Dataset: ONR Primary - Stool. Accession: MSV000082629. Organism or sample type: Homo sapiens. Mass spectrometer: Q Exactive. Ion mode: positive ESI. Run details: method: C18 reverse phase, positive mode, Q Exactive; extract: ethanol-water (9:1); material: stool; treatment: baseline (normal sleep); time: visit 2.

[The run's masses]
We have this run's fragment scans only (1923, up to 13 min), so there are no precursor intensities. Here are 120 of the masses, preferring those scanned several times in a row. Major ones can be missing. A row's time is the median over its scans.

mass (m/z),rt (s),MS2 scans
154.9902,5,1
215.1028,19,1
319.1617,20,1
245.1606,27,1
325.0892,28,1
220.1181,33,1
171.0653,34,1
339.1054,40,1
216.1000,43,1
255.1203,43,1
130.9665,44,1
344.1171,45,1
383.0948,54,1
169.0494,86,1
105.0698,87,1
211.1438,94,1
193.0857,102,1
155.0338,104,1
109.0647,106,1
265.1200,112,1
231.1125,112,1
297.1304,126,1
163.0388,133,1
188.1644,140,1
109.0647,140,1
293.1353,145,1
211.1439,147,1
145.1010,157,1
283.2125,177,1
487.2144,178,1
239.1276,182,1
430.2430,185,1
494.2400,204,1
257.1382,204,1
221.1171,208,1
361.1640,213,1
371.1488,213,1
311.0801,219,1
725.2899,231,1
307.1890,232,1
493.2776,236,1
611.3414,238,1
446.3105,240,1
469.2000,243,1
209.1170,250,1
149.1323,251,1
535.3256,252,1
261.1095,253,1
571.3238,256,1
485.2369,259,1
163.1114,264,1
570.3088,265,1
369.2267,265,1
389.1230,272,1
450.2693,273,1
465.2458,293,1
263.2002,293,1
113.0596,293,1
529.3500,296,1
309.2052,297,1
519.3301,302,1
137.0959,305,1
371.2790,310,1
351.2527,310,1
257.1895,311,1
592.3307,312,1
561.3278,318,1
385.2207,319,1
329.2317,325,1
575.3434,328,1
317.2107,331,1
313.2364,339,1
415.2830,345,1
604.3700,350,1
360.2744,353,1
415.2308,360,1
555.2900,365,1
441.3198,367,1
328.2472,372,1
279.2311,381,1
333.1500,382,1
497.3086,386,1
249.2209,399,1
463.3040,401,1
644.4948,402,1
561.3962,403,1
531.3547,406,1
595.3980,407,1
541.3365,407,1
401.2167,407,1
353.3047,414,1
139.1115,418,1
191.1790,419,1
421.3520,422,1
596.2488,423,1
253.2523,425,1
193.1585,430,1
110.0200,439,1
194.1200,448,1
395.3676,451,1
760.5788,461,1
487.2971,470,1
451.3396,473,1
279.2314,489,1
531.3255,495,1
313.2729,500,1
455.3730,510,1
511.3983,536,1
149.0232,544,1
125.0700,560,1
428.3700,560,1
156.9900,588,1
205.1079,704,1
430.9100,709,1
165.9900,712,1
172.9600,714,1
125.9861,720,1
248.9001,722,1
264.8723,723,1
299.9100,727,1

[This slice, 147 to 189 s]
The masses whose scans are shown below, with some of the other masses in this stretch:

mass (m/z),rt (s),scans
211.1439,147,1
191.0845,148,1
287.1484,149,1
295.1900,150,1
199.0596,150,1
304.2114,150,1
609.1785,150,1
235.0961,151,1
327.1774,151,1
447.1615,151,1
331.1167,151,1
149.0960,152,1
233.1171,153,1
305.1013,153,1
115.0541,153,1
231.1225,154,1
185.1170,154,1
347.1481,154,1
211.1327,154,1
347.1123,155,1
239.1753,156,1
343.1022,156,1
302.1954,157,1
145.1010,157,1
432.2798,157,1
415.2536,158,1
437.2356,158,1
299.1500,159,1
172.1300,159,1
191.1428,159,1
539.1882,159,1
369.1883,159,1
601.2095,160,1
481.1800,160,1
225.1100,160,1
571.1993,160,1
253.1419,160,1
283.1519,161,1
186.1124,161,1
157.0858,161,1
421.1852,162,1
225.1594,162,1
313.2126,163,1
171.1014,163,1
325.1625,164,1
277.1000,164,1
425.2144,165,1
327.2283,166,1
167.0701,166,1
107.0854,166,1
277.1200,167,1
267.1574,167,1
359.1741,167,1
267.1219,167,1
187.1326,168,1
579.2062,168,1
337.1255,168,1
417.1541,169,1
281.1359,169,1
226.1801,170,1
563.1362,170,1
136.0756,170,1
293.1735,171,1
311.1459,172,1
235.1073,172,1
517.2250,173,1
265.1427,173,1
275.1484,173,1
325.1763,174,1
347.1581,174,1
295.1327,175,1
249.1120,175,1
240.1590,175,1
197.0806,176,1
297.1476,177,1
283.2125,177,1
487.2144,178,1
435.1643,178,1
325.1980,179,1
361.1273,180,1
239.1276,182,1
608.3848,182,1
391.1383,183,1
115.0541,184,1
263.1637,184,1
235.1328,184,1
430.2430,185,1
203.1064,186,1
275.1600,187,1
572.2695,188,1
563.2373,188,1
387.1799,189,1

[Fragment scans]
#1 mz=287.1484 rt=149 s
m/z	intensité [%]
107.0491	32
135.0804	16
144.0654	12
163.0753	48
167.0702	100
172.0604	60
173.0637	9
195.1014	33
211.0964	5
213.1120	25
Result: Tentatively COc1cc(CCCO)cc(OC)c1OC(CO)CO (C14H22O6, [M+H]+). Confidence 0.65. Likely class: Benzene and substituted derivatives.
Fragment ions: 213.1120 C11H17O4+ (C3H6O2 lost); 211.0964 C11H15O4+ (C3H8O2 lost); 195.1014 C11H15O3+ (C3H8O3 lost); 167.0702 C9H11O3+; 135.0804 C9H11O+; 107.0491 C7H7O+
Possible structures for C14H22O6 [M+H]+ (probability): COc1cc(CCCO)cc(OC)c1OC(CO)CO (0.65); none of these (0.35)

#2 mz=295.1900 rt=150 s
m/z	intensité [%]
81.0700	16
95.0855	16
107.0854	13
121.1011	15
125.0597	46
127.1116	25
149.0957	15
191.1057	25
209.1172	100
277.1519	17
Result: C17H27O4+; most likely C17H26O4 as [M+H]+. No structure assigned. Confidence 0.72.
Fragment ions: 209.1172 C12H17O3+ (C5H10O lost); 191.1057 C12H15O2+; 149.0957 C10H13O+; 127.1116 C8H15O+; 125.0597 C7H9O2+; 107.0854 C8H11+; 95.0855 C7H11+; 81.0700 C6H9+

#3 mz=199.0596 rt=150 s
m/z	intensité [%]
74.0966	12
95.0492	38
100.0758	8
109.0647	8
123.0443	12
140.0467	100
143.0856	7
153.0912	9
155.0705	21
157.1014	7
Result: Tentatively Syringic acid, COc1cc(C(=O)O)cc(OC)c1O or a related isomer (C9H10O5, [M+H]+). Confidence 0.53. Likely class: Benzene and substituted derivatives.
Fragment ions: 155.0705 C8H11O3+ (CO2 lost); 140.0467 C7H8O3+•; 123.0443 C7H7O2+ (C2H4O3 lost); 109.0647 C7H9O+ (C2H2O4 lost); 95.0492 C6H7O+
Possible structures for C9H10O5 [M+H]+ (probability): Syringic acid, COc1cc(C(=O)O)cc(OC)c1O (0.43); 3-Hydroxy-4,5-dimethoxybenzoic acid, COc1cc(C(=O)O)cc(O)c1OC (0.11); none of these (0.46)

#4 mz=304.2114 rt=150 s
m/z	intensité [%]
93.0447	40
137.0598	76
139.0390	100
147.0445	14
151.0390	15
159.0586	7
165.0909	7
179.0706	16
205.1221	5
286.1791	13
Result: Ion formula probably C15H30NO5+. Another ion of the same compound would help confirm this. Confidence 0.63.
Fragment ions: 205.1221 C13H17O2+; 165.0909 C10H13O2+; 151.0390 C8H7O3+; 147.0445 C9H7O2+; 139.0390 C7H7O3+; 137.0598 C8H9O2+

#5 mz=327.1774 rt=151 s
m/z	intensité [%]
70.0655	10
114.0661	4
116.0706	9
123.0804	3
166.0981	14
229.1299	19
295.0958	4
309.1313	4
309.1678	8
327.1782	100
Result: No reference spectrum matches. Formula candidates: C13H23N6O4+, score 0.82. Top candidate: [M+H]+ of C13H22N6O4. Assuming C13H23N6O4+: assigned product ions: 309.1678 C13H21N6O3+, 229.1299 C9H17N4O3+, 166.0981 C8H12N3O+, 123.0804 C8H11O+, 116.0706 C5H10NO2+, 114.0661 C4H8N3O+, 70.0655 C4H8N+. Losses from the precursor: H2O to 309.1678.

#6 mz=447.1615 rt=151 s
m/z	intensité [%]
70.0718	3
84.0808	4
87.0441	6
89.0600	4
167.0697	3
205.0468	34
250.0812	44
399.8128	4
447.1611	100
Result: Ion formula probably C21H28NaO9+. Confidence 0.75.
Fragment ions: 447.1611 C21H28NaO9+ precursor; 250.0812 C11H15NaO5+•; 205.0468 C9H10NaO4+; 167.0697 C9H11O3+; 89.0600 C4H9O2+; 87.0441 C4H7O2+

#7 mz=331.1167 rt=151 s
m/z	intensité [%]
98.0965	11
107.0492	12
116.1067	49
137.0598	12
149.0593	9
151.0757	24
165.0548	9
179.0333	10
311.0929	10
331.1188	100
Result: Ion formula probably C18H19O6+. Confidence 0.61.
Fragment ions: 331.1188 C18H19O6+ precursor; 179.0333 C9H7O4+; 165.0548 C9H9O3+; 151.0757 C9H11O2+; 149.0593 C9H9O2+; 137.0598 C8H9O2+; 107.0492 C7H7O+
Possible structures for C18H18O6 [M+H]+ (probability): COc1ccc2c(c1)OCC(c1ccc(OC)c(OC)c1O)C2=O (0.06); bis(4-methylphenyl) (2R,3R)-2,3-dihydroxybutanedioate, Cc1ccc(OC(=O)C(O)C(O)C(=O)Oc2ccc(C)cc2)cc1 (0.04); none of these (0.90)

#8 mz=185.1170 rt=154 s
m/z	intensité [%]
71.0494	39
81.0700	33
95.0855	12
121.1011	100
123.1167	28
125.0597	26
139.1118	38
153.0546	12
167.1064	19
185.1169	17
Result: Ion formula C10H17O3+; adduct and structure open. Confidence 1.00.
Fragment ions: 185.1169 C10H17O3+ precursor; 167.1064 C10H15O2+ (H2O lost); 139.1118 C9H15O+ (CH2O2 lost); 125.0597 C7H9O2+ (C3H8O lost); 123.1167 C9H15+ (CH2O3 lost); 95.0855 C7H11+ (C3H6O3 lost); 81.0700 C6H9+; 71.0494 C4H7O+

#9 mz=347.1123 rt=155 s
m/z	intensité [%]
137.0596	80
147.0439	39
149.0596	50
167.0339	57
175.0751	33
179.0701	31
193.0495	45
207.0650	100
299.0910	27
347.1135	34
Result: Ion formula C18H19O7+; adduct and structure open. Confidence 1.00.
Fragment ions: 347.1135 C18H19O7+ precursor; 299.0910 C17H15O5+ (CH4O2 lost); 207.0650 C11H11O4+; 193.0495 C10H9O4+; 179.0701 C10H11O3+; 175.0751 C11H11O2+; 167.0339 C8H7O4+; 149.0596 C9H9O2+; 147.0439 C9H7O2+; 137.0596 C8H9O2+
Possible structures for C18H20O8 [M+H-H2O]+ (probability): guaiacylglycerol-beta-vanillic acid ether, COc1cc(C(O)C(CO)Oc2ccc(C(=O)O)cc2OC)ccc1O (0.10); none of these (0.90)

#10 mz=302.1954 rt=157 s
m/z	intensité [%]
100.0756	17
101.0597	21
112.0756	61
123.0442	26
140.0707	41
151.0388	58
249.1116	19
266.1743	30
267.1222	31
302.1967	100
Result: C15H28NO5+; most likely C15H27NO5 as [M+H]+. No structure assigned. A better scan would help confirm this. Confidence 0.84.
Fragment ions: 302.1967 C15H28NO5+ precursor; 266.1743 C15H24NO3+ (2 H2O lost); 151.0388 C8H7O3+; 140.0707 C7H10NO2+; 123.0442 C7H7O2+; 112.0756 C6H10NO+; 101.0597 C5H9O2+; 100.0756 C5H10NO+

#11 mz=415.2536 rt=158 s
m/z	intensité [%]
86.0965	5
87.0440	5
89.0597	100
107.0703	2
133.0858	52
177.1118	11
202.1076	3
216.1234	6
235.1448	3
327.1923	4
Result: C18H38O10, [M+H]+: Nonaethylene glycol or an isomer (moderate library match). OCCOCCOCCOCCOCCOCCOCCOCCOCCO. Class: Organic oxygen compounds > Organooxygen compounds.
Fragment ions: 177.1118 C8H17O4+; 133.0858 C6H13O3+; 107.0703 C4H11O3+; 89.0597 C4H9O2+; 87.0440 C4H7O2+

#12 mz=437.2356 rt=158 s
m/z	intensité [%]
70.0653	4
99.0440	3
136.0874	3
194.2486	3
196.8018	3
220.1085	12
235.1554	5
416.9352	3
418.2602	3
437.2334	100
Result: Comes out with scan 11, and together they fit one molecule, C18H38O10, as [M+H]+ there and [M+Na]+ here. From this scan alone: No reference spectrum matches. No formula scored well. Fragments with one fitting formula: 136.0874 C7H10N3+, 99.0440 C5H7O2+, 70.0653 C4H8N+.

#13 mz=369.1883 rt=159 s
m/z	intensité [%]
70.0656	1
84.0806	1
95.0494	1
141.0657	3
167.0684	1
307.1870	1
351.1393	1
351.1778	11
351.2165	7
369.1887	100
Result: Ion formula probably C17H30NaO7+. Another ion of the same compound would help confirm this.

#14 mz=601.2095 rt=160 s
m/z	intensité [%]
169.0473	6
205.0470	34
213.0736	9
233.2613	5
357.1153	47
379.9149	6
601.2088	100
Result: Ion formula probably C25H38NaO15+. Confidence 0.66.
Fragment ions: 601.2088 C25H38NaO15+ precursor; 357.1153 C14H22NaO9+; 213.0736 C8H14NaO5+; 205.0470 C9H10NaO4+; 169.0473 C6H10NaO4+

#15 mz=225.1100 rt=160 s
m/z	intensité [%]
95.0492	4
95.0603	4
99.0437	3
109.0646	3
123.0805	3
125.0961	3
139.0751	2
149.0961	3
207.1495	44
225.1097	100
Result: Ion formula probably C10H18NaO4+. Possibly formed in the source.

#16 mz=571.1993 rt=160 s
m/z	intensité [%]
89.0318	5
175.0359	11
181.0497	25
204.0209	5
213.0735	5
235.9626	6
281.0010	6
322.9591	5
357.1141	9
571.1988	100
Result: C24H36NaO14+; most likely C24H36O14 as [M+Na]+. No structure assigned. A better scan would help confirm this. Confidence 0.75.
Fragment ions: 571.1988 C24H36NaO14+ precursor; 213.0735 C8H14NaO5+; 181.0497 C9H9O4+; 175.0359 C8H8NaO3+

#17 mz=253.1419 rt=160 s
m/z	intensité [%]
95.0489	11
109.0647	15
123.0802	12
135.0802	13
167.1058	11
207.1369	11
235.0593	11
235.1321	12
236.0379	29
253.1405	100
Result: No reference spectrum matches. No formula scored well. Losses from the precursor: H2O to 235.1321, CH2O2 to 207.1369. Fragments with one fitting formula: 135.0802 C9H11O+, 123.0802 C8H11O+, 109.0647 C7H9O+, 95.0489 C6H7O+.

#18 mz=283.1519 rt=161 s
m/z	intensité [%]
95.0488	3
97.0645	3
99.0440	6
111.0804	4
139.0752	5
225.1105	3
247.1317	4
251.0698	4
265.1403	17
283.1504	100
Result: Ion formula probably C13H24NaO5+. A better scan would help confirm this. Confidence 0.81.
Fragment ions: 283.1504 C13H24NaO5+ precursor; 265.1403 C13H22NaO4+ (H2O lost); 225.1105 C10H18NaO4+ (C3H6O lost); 139.0752 C8H11O2+; 111.0804 C7H11O+; 99.0440 C5H7O2+; 97.0645 C6H9O+; 95.0488 C6H7O+

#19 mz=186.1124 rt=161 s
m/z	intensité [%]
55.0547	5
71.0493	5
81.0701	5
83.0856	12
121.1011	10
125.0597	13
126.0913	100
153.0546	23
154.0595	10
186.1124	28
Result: Ion formula C9H16NO3+; adduct and structure open. Confidence 0.99.
Fragment ions: 186.1124 C9H16NO3+ precursor; 126.0913 C7H12NO+ (C2H4O2 lost); 125.0597 C7H9O2+ (C2H7NO lost); 83.0856 C6H11+; 81.0701 C6H9+; 71.0493 C4H7O+; 55.0547 C4H7+

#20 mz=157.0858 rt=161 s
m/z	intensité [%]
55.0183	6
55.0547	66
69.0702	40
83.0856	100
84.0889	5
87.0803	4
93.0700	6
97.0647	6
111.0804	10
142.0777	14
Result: Ion formula C8H13O3+; adduct and structure open. Confidence 1.00.
Fragment ions: 111.0804 C7H11O+ (CH2O2 lost); 97.0647 C6H9O+ (C2H4O2 lost); 93.0700 C7H9+ (CH2O2 + H2O lost); 83.0856 C6H11+ (C2H2O3 lost); 69.0702 C5H9+ (C3H4O3 lost); 55.0547 C4H7+; 55.0183 C3H3O+

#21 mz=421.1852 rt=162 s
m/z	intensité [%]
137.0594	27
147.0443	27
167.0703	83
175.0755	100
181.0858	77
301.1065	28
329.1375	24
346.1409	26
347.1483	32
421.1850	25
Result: C22H29O8+; most likely C22H28O8 as [M+H]+. No structure assigned. Confidence 0.84.
Fragment ions: 421.1850 C22H29O8+ precursor; 347.1483 C19H23O6+ (C3H6O2 lost); 346.1409 C19H22O6+•; 329.1375 C19H21O5+ (C3H8O3 lost); 301.1065 C17H17O5+; 181.0858 C10H13O3+; 175.0755 C11H11O2+; 167.0703 C9H11O3+; 147.0443 C9H7O2+; 137.0594 C8H9O2+

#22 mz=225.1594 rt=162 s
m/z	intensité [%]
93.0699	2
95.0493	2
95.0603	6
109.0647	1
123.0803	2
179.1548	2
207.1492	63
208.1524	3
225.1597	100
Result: C12H21N2O2+; most likely C12H20N2O2 as [M+H]+. No structure assigned. Confidence 0.94.
Fragment ions: 225.1597 C12H21N2O2+ precursor; 207.1492 C12H19N2O+ (H2O lost); 95.0603 C5H7N2+
Possible structures for C12H20N2O2 [M+H]+ (probability): 8-(1-methylimidazol-2-yl)octanoic acid, Cn1ccnc1CCCCCCCC(=O)O (0.15); none of these (0.85)

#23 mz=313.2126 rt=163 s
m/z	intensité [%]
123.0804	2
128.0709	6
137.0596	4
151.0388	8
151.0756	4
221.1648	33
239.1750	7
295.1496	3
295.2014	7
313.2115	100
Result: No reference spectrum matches. Formula candidates: C16H29N2O4+, score 0.70. Top candidate: [M+H]+ of C16H28N2O4. Assuming C16H29N2O4+: assigned ions: 295.2014 C16H27N2O3+, 239.1750 C13H23N2O2+, 221.1648 C13H21N2O+, 151.0756 C9H11O2+, 151.0388 C8H7O3+, 137.0596 C8H9O2+, 128.0709 C6H10NO2+, 123.0804 C8H11O+. Losses from the precursor: H2O to 295.2014.

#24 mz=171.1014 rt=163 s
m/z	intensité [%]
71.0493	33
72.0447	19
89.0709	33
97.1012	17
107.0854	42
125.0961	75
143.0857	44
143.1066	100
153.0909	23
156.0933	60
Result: C9H15O3+; most likely C9H14O3 as [M+H]+. No structure assigned. Confidence 0.83.
Fragment ions: 153.0909 C9H13O2+ (H2O lost); 143.1066 C8H15O2+ (CO lost); 125.0961 C8H13O+ (CH2O2 lost); 107.0854 C8H11+ (CH2O2 + H2O lost); 97.1012 C7H13+ (C2H2O3 lost); 71.0493 C4H7O+

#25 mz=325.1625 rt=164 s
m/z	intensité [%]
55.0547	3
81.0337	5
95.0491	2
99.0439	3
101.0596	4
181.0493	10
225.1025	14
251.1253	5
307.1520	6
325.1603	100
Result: Ion formula probably C15H26NaO6+. Another ion of the same compound would help confirm this. Confidence 0.53.
Fragment ions: 325.1603 C15H26NaO6+ precursor; 307.1520 C15H24NaO5+ (H2O lost); 251.1253 C12H20NaO4+ (C3H6O2 lost); 101.0596 C5H9O2+; 99.0439 C5H7O2+; 95.0491 C6H7O+; 81.0337 C5H5O+; 55.0547 C4H7+

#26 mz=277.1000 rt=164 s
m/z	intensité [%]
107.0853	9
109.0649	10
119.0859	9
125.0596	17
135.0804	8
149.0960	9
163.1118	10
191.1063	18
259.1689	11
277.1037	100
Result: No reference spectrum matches. No formula scored well. Fragments with one fitting formula: 163.1118 C11H15O+, 149.0960 C10H13O+, 135.0804 C9H11O+, 125.0596 C7H9O2+, 119.0859 C9H11+, 109.0649 C7H9O+, 107.0853 C8H11+.

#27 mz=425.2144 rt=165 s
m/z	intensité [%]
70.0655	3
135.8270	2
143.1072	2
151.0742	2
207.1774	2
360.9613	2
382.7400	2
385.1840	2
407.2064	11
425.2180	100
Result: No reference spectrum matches. No formula scored well. Fragments with one fitting formula: 143.1072 C8H15O2+, 70.0655 C4H8N+.

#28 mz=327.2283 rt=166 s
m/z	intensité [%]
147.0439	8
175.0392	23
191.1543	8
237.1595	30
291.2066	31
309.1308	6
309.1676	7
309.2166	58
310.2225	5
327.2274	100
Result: Ion formula probably C17H31N2O4+. Confidence 0.70.
Fragment ions: 327.2274 C17H31N2O4+ precursor; 309.2166 C17H29N2O3+ (H2O lost); 291.2066 C17H27N2O2+ (2 H2O lost); 237.1595 C13H21N2O2+ (C4H10O2 lost); 191.1543 C12H19N2+; 175.0392 C10H7O3+; 147.0439 C9H7O2+

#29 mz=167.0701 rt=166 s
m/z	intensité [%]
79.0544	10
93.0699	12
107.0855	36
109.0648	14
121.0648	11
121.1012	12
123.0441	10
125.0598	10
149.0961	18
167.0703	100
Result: C9H11O3+; most likely C9H10O3 as [M+H]+. No structure assigned. Confidence 0.83.
Fragment ions: 167.0703 C9H11O3+ precursor; 125.0598 C7H9O2+ (C2H2O lost); 123.0441 C7H7O2+ (C2H4O lost); 121.0648 C8H9O+ (CH2O2 lost); 109.0648 C7H9O+ (C2H2O2 lost); 93.0699 C7H9+ (C2H2O3 lost); 79.0544 C6H7+ (C3H4O3 lost)

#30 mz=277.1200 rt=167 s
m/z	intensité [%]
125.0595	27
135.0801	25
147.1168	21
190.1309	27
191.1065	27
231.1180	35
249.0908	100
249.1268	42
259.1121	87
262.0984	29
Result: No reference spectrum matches. No formula scored well. Fragments with one fitting formula: 147.1168 C11H15+, 135.0801 C9H11O+, 125.0595 C7H9O2+.

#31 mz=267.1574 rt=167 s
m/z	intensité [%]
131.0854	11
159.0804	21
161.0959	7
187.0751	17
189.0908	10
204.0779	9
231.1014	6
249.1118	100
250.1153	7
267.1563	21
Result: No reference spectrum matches. No formula scored well. Fragments with one fitting formula: 131.0854 C10H11+.

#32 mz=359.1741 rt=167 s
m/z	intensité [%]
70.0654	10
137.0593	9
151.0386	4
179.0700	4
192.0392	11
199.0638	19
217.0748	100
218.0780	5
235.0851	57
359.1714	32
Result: Likely metal adduct ion. Confidence 0.77.

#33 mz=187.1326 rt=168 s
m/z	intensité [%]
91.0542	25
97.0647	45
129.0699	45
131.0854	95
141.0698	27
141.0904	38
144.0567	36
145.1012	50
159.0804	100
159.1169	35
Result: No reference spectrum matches. No formula scored well. Losses from the precursor: C2H6O to 141.0904. Fragments with one fitting formula: 97.0647 C6H9O+.

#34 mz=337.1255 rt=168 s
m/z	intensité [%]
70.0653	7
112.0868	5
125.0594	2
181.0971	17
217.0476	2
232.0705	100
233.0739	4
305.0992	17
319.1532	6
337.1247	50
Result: C15H22NaO7+; most likely C15H22O7 as [M+Na]+. No structure assigned. Confidence 0.76.
Fragment ions: 337.1247 C15H22NaO7+ precursor; 305.0992 C14H18NaO6+ (CH4O lost); 232.0705 C11H13NaO4+•
Possible structures for C15H22O7 [M+Na]+ (probability): COc1cc(C=CCO)cc(OC)c1OC(CO)C(O)CO (in silico) (0.19); none of these (0.81)

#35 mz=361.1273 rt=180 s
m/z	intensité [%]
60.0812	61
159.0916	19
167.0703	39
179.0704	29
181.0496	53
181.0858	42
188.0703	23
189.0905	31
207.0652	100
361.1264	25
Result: C19H21O7+; most likely C19H20O7 as [M+H]+. No structure assigned. Confidence 0.81.
Fragment ions: 361.1264 C19H21O7+ precursor; 207.0652 C11H11O4+; 189.0905 C12H13O2+; 181.0858 C10H13O3+; 181.0496 C9H9O4+; 179.0704 C10H11O3+; 167.0703 C9H11O3+
Possible structures for C19H20O7 [M+H]+ (probability): COc1cc(C2CC(=O)c3c(O)c(C)c(O)c(C)c3O2)cc(O)c1OC (0.15); COc1cc(OC)c2c(c1)OC(c1cc(OC)c(O)c(OC)c1)CC2=O (0.05); COc1cc(C2CC(=O)c3c(O)c(C)c(O)c(C)c3O2)cc(OC)c1O (0.04); COc1cc(C2CC(=O)c3ccc(OC)c(OC)c3O2)cc(O)c1OC (0.04); none of these (0.72)

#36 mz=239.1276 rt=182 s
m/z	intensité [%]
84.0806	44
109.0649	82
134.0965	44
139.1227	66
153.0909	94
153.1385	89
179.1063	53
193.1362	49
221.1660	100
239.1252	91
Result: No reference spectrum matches. No formula scored well. Losses from the precursor: C2H4O2 to 179.1063. Fragments with one fitting formula: 134.0965 C9H12N+, 109.0649 C7H9O+, 84.0806 C5H10N+.

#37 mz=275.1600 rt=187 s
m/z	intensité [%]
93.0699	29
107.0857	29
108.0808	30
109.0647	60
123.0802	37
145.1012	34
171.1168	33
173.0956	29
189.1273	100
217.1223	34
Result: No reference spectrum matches. No formula scored well. Fragments with one fitting formula: 123.0802 C8H11O+, 109.0647 C7H9O+, 108.0808 C7H10N+, 107.0857 C8H11+, 93.0699 C7H9+.

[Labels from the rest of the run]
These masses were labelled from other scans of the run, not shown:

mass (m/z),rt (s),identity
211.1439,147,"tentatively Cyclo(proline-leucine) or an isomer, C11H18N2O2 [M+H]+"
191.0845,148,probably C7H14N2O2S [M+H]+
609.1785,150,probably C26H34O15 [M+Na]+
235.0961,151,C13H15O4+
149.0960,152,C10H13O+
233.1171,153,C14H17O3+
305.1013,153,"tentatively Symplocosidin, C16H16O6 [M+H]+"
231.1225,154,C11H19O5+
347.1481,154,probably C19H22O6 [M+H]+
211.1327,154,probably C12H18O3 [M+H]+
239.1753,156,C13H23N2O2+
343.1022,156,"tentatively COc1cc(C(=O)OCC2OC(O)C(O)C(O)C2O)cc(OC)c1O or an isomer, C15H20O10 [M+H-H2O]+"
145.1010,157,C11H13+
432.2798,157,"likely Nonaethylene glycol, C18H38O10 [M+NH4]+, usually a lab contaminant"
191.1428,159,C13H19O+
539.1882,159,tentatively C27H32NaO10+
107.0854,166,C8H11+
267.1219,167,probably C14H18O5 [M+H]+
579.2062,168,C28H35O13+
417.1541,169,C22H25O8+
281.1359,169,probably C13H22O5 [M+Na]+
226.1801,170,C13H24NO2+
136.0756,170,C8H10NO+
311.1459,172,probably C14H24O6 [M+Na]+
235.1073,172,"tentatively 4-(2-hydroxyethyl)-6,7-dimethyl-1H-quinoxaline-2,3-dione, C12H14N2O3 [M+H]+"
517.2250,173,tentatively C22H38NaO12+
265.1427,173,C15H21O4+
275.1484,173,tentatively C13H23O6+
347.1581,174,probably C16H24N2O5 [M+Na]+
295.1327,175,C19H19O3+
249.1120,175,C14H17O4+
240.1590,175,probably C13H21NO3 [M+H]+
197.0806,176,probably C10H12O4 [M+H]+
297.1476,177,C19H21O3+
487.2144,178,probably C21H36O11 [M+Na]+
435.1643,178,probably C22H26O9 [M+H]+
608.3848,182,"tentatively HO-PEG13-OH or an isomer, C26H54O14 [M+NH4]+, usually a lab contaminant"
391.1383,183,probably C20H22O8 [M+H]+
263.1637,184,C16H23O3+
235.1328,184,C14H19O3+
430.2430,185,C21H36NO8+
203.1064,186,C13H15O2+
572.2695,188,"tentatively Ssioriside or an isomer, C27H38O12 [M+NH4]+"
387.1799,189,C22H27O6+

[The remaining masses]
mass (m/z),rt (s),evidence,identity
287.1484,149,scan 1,"tentatively COc1cc(CCCO)cc(OC)c1OC(CO)CO, C14H22O6 [M+H]+"
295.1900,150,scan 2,probably C17H26O4 [M+H]+
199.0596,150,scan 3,"tentatively Syringic acid or an isomer, C9H10O5 [M+H]+"
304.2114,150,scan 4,tentatively C15H30NO5+
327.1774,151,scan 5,not assigned
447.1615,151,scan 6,tentatively C21H28NaO9+
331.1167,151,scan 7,tentatively C18H19O6+
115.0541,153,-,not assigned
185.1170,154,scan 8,C10H17O3+
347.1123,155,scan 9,C18H19O7+
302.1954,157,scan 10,probably C15H27NO5 [M+H]+
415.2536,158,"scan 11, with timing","probably [M+H]+ of the molecule that gives 432.2798 (likely Nonaethylene glycol), usually a lab contaminant"
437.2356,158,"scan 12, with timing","probably [M+Na]+ of the molecule that gives 432.2798 (likely Nonaethylene glycol), usually a lab contaminant"
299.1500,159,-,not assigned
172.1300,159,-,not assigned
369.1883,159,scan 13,tentatively C17H30NaO7+
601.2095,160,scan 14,tentatively C25H38NaO15+
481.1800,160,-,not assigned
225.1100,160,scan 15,tentatively C10H18NaO4+
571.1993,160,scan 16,probably C24H36O14 [M+Na]+
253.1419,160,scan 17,not assigned
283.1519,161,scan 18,tentatively C13H24NaO5+
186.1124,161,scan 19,C9H16NO3+
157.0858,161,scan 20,C8H13O3+
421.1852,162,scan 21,probably C22H28O8 [M+H]+
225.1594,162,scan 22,probably C12H20N2O2 [M+H]+
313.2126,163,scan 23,not assigned
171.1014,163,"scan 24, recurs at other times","probably C9H14O3 [M+H]+ (perhaps background, or a peak's tail)"
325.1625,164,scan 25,tentatively C15H26NaO6+
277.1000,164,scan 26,not assigned
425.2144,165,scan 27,not assigned
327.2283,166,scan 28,tentatively C17H31N2O4+
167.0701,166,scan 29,probably C9H10O3 [M+H]+
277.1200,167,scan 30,not assigned
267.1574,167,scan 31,not assigned
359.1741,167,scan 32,probably a metal adduct ion
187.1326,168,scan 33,not assigned
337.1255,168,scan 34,probably C15H22O7 [M+Na]+
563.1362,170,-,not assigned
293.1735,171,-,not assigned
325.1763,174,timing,probably [M+H]+ of the molecule that gives 347.1581 (C16H24N2O5)
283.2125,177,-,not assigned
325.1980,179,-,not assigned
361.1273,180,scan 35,probably C19H20O7 [M+H]+
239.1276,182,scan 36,not assigned
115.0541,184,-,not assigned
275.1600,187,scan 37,not assigned
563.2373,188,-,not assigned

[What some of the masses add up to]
- At 157 s, 3 masses probably come from one molecule, likely Nonaethylene glycol (C18H38O10), usually a lab contaminant: 432.2798 [M+NH4]+, 415.2536 [M+H]+ and 437.2356 [M+Na]+.
- At 174 s, 2 masses probably come from one molecule, C16H24N2O5: 347.1581 [M+Na]+ and 325.1763 [M+H]+.